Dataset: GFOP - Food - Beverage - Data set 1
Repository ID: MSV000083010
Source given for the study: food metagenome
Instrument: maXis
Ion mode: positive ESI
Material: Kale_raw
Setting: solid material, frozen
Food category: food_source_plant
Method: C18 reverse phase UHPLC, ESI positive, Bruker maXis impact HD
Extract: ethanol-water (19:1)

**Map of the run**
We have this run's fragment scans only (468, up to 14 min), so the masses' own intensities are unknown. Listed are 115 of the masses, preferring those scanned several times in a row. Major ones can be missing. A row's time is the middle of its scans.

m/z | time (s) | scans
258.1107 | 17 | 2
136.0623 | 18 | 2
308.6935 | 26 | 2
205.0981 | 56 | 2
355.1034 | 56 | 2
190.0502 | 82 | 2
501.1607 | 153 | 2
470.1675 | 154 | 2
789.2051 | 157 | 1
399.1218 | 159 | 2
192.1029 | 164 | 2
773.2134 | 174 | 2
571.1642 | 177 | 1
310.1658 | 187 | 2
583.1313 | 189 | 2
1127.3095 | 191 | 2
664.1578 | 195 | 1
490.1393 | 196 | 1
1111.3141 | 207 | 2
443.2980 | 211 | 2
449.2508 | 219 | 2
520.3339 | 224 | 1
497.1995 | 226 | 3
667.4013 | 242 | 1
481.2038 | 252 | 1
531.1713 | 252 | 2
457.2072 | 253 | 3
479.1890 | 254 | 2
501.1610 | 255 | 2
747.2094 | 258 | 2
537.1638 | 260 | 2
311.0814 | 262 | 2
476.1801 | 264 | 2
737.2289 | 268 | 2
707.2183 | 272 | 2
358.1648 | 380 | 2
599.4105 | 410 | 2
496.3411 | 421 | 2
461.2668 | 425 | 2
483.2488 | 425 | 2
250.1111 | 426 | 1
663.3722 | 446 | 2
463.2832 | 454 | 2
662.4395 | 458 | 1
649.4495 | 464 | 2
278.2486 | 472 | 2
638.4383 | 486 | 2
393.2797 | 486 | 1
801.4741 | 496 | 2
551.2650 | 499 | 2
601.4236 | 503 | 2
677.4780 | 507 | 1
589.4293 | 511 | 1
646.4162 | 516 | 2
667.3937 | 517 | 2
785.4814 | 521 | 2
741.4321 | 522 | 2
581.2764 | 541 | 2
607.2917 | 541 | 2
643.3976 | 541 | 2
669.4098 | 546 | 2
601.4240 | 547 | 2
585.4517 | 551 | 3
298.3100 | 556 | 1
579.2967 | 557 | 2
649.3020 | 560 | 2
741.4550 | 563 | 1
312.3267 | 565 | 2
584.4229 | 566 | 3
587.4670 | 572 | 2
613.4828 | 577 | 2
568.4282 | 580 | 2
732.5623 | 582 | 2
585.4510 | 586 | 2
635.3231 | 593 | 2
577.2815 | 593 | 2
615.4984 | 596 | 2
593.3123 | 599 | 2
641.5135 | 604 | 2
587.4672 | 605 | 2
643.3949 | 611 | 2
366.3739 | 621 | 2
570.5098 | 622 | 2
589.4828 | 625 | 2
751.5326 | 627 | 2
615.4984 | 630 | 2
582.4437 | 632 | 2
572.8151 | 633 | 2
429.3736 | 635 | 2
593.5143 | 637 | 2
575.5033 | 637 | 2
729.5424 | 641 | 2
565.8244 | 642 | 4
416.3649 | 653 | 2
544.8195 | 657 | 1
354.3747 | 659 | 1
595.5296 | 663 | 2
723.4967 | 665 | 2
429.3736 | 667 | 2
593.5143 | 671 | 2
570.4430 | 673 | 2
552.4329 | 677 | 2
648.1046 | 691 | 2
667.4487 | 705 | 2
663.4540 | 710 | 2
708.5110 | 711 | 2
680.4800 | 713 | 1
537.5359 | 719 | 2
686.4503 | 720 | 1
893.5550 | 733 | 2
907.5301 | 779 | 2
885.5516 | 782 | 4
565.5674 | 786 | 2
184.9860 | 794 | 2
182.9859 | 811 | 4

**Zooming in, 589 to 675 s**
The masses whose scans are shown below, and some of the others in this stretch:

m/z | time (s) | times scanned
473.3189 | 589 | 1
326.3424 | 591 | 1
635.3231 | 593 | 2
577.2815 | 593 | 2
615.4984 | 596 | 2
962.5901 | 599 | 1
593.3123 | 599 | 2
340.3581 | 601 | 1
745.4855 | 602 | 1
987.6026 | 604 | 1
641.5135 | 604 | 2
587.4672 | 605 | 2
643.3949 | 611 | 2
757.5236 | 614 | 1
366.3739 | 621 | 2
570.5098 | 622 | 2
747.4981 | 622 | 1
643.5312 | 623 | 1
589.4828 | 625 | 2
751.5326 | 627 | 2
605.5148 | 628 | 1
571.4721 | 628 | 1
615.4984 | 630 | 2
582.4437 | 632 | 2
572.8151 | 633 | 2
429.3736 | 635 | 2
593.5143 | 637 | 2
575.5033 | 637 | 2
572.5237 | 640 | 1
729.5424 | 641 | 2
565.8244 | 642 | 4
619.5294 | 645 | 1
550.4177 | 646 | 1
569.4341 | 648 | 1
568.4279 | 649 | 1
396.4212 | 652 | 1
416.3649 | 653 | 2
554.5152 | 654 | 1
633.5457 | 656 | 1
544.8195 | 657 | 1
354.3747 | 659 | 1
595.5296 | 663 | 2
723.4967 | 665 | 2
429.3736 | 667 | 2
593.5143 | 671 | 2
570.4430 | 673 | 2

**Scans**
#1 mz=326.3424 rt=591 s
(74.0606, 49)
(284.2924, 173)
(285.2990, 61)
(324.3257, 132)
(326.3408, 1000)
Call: Ion formula C21H44NO+; adduct and structure open. This scan alone may not settle the call.

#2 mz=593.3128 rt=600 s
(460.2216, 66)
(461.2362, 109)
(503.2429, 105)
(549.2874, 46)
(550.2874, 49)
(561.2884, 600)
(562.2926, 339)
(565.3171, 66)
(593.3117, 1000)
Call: Neutral losses: CO to 565.3171, CH4O to 561.2884.

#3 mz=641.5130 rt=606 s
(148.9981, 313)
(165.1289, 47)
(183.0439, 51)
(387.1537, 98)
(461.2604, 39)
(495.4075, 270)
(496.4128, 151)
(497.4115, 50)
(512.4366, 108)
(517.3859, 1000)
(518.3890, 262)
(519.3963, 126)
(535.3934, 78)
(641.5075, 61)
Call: Ion formula C41H69O5+; adduct and structure open. This scan alone may not settle the call.

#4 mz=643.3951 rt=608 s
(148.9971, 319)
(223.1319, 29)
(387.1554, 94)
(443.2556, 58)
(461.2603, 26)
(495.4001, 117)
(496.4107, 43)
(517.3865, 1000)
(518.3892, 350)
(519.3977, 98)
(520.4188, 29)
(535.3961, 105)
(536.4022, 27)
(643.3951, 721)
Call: Best ion formula, uncertain: C32H61NaO9P+.
Annotated peaks: 148.9971: C2H7NaO4P+; 387.1554: C16H29NaO7P+; 495.4001: C30H56O3P+; 517.3865: C30H54NaO5+; 519.3977: C30H57NaO3P+; 535.3961: C30H56NaO6+

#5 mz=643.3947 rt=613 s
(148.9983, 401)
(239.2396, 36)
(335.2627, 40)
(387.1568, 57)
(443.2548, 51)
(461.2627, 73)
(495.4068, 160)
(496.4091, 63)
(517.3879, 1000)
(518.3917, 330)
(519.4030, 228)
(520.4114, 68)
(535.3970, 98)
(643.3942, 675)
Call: Best ion formula, uncertain: C32H61NaO9P+.
Annotated peaks: 148.9983: C2H7NaO4P+; 387.1568: C16H29NaO7P+; 461.2627: C21H43NaO7P+; 495.4068: C30H55O5+; 517.3879: C30H54NaO5+; 519.4030: C30H56NaO5+; 535.3970: C30H56NaO6+; 643.3942: C32H61NaO9P+ precursor

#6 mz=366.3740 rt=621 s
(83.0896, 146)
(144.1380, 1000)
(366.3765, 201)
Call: Ion C24H48NO+, likely [M+H]+ of C24H47NO; structure open. This scan alone may not settle the call.
Annotated peaks: 144.1380: C8H18NO+; 366.3765: C24H48NO+ precursor

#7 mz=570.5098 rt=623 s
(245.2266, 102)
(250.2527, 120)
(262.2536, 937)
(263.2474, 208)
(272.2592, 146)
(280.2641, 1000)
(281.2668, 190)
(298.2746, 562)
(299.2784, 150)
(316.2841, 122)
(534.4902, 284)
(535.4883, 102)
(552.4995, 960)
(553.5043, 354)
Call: Ion C34H68NO5+, likely [M+H]+ of C34H67NO5; structure open.
Annotated peaks: 245.2266: C18H29+; 250.2527: C17H32N+; 262.2536: C18H32N+; 272.2592: C16H34NO2+; 280.2641: C18H34NO+; 298.2746: C18H36NO2+; 316.2841: C18H38NO3+; 534.4902: C34H64NO3+ loss of 2 H2O; 552.4995: C34H66NO4+ loss of H2O

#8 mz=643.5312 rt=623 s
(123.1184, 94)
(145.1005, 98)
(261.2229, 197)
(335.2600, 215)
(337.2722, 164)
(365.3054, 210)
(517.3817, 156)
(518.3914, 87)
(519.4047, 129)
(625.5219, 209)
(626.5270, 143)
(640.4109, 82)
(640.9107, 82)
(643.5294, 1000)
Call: Best ion formula, uncertain: C41H71O5+. This scan alone may not settle the call.

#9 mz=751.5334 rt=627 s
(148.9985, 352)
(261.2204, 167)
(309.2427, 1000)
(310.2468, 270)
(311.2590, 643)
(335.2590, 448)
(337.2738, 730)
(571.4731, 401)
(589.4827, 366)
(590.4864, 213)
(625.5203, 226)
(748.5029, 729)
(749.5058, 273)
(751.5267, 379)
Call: Neutral losses: C6H10O5 to 589.4827, C6H12O6 to 571.4731.

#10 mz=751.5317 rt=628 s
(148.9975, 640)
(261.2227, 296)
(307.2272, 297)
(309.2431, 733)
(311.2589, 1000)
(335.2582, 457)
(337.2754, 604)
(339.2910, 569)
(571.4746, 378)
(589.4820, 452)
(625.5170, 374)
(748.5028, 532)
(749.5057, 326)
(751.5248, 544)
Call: Neutral losses: C6H10O5 to 589.4820.

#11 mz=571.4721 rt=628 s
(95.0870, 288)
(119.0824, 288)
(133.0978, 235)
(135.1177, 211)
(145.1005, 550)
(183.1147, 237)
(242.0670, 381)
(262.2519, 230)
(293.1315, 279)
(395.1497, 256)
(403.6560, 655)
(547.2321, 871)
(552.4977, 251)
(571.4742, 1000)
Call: Small ions: 135.1177 C10H15+.

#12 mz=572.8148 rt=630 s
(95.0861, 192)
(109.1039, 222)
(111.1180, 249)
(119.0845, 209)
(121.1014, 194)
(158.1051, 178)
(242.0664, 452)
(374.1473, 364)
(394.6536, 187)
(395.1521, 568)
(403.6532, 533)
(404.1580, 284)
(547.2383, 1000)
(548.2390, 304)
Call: Small ions: 121.1014 C9H13+, 111.1180 C8H15+, 95.0861 C7H11+.

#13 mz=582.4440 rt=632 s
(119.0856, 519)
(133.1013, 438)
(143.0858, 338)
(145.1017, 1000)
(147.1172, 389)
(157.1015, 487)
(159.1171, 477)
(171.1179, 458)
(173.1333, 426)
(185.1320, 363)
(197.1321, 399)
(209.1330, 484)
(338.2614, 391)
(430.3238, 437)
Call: Small ions: 173.1333 C13H17+, 171.1179 C13H15+, 159.1171 C12H15+, 157.1015 C12H13+, 147.1172 C11H15+, 145.1017 C11H13+, 143.0858 C11H11+, 133.1013 C10H13+, 119.0856 C9H11+. Candidate ion formulas, none certain: C37H61NO2P+ 0.11.

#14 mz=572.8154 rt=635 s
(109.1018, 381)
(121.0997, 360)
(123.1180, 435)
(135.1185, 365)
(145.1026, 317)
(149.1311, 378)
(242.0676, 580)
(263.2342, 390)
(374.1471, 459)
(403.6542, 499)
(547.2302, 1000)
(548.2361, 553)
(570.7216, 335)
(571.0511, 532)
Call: Small ions: 123.1180 C9H15+, 109.1018 C8H13+.

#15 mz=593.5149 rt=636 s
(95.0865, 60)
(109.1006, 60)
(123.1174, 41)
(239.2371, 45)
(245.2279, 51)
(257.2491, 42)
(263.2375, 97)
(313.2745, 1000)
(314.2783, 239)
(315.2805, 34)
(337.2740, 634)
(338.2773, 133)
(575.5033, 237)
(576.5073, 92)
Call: Best ion formula, uncertain: C37H69O5+.
Annotated peaks: 95.0865: C7H11+; 109.1006: C8H13+; 123.1174: C9H15+; 239.2371: C16H31O+; 245.2279: C18H29+; 257.2491: C16H33O2+; 263.2375: C18H31O+; 313.2745: C19H37O3+; 337.2740: C21H37O3+; 575.5033: C37H67O4+ loss of H2O

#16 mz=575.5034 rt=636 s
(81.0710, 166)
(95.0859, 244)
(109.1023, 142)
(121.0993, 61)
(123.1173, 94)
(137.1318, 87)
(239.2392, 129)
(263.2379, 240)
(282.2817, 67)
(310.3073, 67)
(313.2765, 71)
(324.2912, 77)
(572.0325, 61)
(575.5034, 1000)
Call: Best ion formula, uncertain: C37H67O4+.

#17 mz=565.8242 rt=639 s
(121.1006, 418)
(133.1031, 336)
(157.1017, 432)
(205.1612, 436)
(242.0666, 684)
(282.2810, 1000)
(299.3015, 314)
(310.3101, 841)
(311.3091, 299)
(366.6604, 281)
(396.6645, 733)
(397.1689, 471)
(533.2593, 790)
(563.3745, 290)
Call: Small ions: 157.1017 C12H13+.

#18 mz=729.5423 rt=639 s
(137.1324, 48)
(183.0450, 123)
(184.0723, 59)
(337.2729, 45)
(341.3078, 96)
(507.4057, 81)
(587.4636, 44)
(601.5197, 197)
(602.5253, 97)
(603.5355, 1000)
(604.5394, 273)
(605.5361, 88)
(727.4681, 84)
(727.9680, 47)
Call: [M+H]+ of C41H77O8P; a weak lead is CCCCCC=CCC=CCCCCCCCC(=O)OC(COC(=O)CCCCCCCCCCCCCCCCC)COP(=O)(O)OCC or something close to it.
Annotated peaks: 137.1324: C10H17+; 183.0450: C12H7O2+; 337.2729: C21H37O3+; 341.3078: C21H41O3+; 507.4057: C31H55O5+; 601.5197: C39H69O4+; 603.5355: C39H71O4+

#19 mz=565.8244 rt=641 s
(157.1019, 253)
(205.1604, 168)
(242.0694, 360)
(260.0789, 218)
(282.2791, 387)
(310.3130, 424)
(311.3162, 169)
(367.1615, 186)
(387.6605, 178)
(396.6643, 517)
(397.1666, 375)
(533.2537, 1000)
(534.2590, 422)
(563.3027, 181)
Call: Small ions: 157.1019 C12H13+.

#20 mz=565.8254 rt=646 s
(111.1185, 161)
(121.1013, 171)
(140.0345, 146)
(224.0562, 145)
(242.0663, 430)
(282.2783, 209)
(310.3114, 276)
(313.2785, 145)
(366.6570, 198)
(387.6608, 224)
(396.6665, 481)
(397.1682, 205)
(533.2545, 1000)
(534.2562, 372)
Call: Small ions: 140.0345 C6H6NO3+, 121.1013 C9H13+.

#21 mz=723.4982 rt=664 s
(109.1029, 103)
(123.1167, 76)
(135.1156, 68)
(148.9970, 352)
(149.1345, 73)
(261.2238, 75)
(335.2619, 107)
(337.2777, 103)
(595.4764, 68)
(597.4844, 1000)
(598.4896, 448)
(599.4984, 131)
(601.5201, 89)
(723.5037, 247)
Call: [M+Na]+ of C39H73O8P; a weak lead is 1-palmitoyl-2-linoleoyl-glycero-3-phosphoethanol, CCCCCC=CCC=CCCCCCCCC(=O)OC(COC(=O)CCCCCCCCCCCCCCC)COP(=O)(O)OCC or something close to it. This scan alone may not settle the call.
Annotated peaks: 123.1167: C9H15+; 148.9970: C2H7NaO4P+; 601.5201: C37H70NaO4+; 723.5037: C39H73NaO8P+ precursor
Structure candidates for C39H73O8P [M+Na]+, most likely first: 1-palmitoyl-2-linoleoyl-glycero-3-phosphoethanol, CCCCCC=CCC=CCCCCCCCC(=O)OC(COC(=O)CCCCCCCCCCCCCCC)COP(=O)(O)OCC 0.09; CCCCC=CCC=CCCCCCCCC(=O)OC(COC(=O)CCCCCCCCCCCCCCCC)COP(=O)(O)OCC 0.07; CCCCCC=CCC=CCCCCCCCC(=O)OC(COC(=O)C(C)CCCCCCCCCCCCC)COP(=O)(O)OCC 0.06; CCCC=CCC=CCCCCCCCC(=O)OC(COC(=O)CCCCCCCCCCCCCCCCC)COP(=O)(O)OCC 0.05; CCCCCC=CCC=CCCCCCCCCCC(=O)OC(COC(=O)CCCCCCCCCCCCC)COP(=O)(O)OCC 0.04; other 0.69

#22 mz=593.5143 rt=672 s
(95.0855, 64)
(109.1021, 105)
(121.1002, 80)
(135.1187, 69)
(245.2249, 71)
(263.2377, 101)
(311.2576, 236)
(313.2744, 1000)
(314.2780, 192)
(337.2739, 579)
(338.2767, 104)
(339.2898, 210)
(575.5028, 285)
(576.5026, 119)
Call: Best ion formula, uncertain: C37H69O5+.
Annotated peaks: 95.0855: C7H11+; 109.1021: C8H13+; 263.2377: C18H31O+; 311.2576: C19H35O3+; 313.2744: C19H37O3+; 337.2739: C21H37O3+; 339.2898: C21H39O3+; 575.5028: C37H67O4+ loss of H2O

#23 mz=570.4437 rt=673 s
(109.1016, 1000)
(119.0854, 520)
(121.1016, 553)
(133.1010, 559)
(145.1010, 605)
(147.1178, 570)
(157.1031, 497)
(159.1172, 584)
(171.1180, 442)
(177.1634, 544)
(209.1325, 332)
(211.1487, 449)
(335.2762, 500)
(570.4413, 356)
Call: Small ions: 171.1180 C13H15+, 159.1172 C12H15+, 147.1178 C11H15+, 145.1010 C11H13+, 133.1010 C10H13+, 121.1016 C9H13+, 119.0854 C9H11+, 109.1016 C8H13+.

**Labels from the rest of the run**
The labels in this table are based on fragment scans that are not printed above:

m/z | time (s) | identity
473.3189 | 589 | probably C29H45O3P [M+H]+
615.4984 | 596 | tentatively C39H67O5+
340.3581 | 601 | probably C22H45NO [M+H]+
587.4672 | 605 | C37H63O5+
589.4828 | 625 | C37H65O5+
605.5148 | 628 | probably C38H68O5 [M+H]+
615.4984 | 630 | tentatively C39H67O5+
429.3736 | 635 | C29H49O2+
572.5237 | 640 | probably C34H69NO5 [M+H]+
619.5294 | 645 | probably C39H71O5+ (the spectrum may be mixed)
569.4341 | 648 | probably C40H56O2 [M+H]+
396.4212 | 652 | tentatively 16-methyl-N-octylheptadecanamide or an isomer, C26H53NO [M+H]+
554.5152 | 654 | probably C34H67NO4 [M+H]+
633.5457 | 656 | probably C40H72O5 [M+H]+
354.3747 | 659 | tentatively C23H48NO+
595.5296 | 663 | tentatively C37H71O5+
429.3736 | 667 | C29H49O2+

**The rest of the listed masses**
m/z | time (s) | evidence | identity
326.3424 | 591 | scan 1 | probably C21H44NO+
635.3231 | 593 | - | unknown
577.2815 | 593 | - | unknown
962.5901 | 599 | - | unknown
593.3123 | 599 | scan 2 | unknown
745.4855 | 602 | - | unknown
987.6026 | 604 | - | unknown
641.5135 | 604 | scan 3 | probably C41H69O5+
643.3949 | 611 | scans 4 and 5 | tentatively C32H61NaO9P+
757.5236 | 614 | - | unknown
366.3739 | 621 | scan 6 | probably C24H47NO [M+H]+
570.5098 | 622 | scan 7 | probably C34H67NO5 [M+H]+
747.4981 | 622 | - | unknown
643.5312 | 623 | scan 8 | tentatively C41H71O5+
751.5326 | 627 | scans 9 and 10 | unknown
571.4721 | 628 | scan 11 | unknown
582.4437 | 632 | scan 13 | unknown
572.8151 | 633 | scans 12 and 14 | unknown
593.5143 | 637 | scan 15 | tentatively C37H69O5+
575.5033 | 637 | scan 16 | tentatively C37H67O4+
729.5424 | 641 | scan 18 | tentatively CCCCCC=CCC=CCCCCCCCC(=O)OC(COC(=O)CCCCCCCCCCCCCCCCC)COP(=O)(O)OCC or an isomer, C41H77O8P [M+H]+
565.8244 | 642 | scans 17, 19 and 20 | unknown
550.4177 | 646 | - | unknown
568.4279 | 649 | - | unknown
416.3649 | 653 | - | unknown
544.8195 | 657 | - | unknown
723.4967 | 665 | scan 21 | tentatively 1-palmitoyl-2-linoleoyl-glycero-3-phosphoethanol or an isomer, C39H73O8P [M+Na]+
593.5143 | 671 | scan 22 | tentatively C37H69O5+
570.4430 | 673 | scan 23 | unknown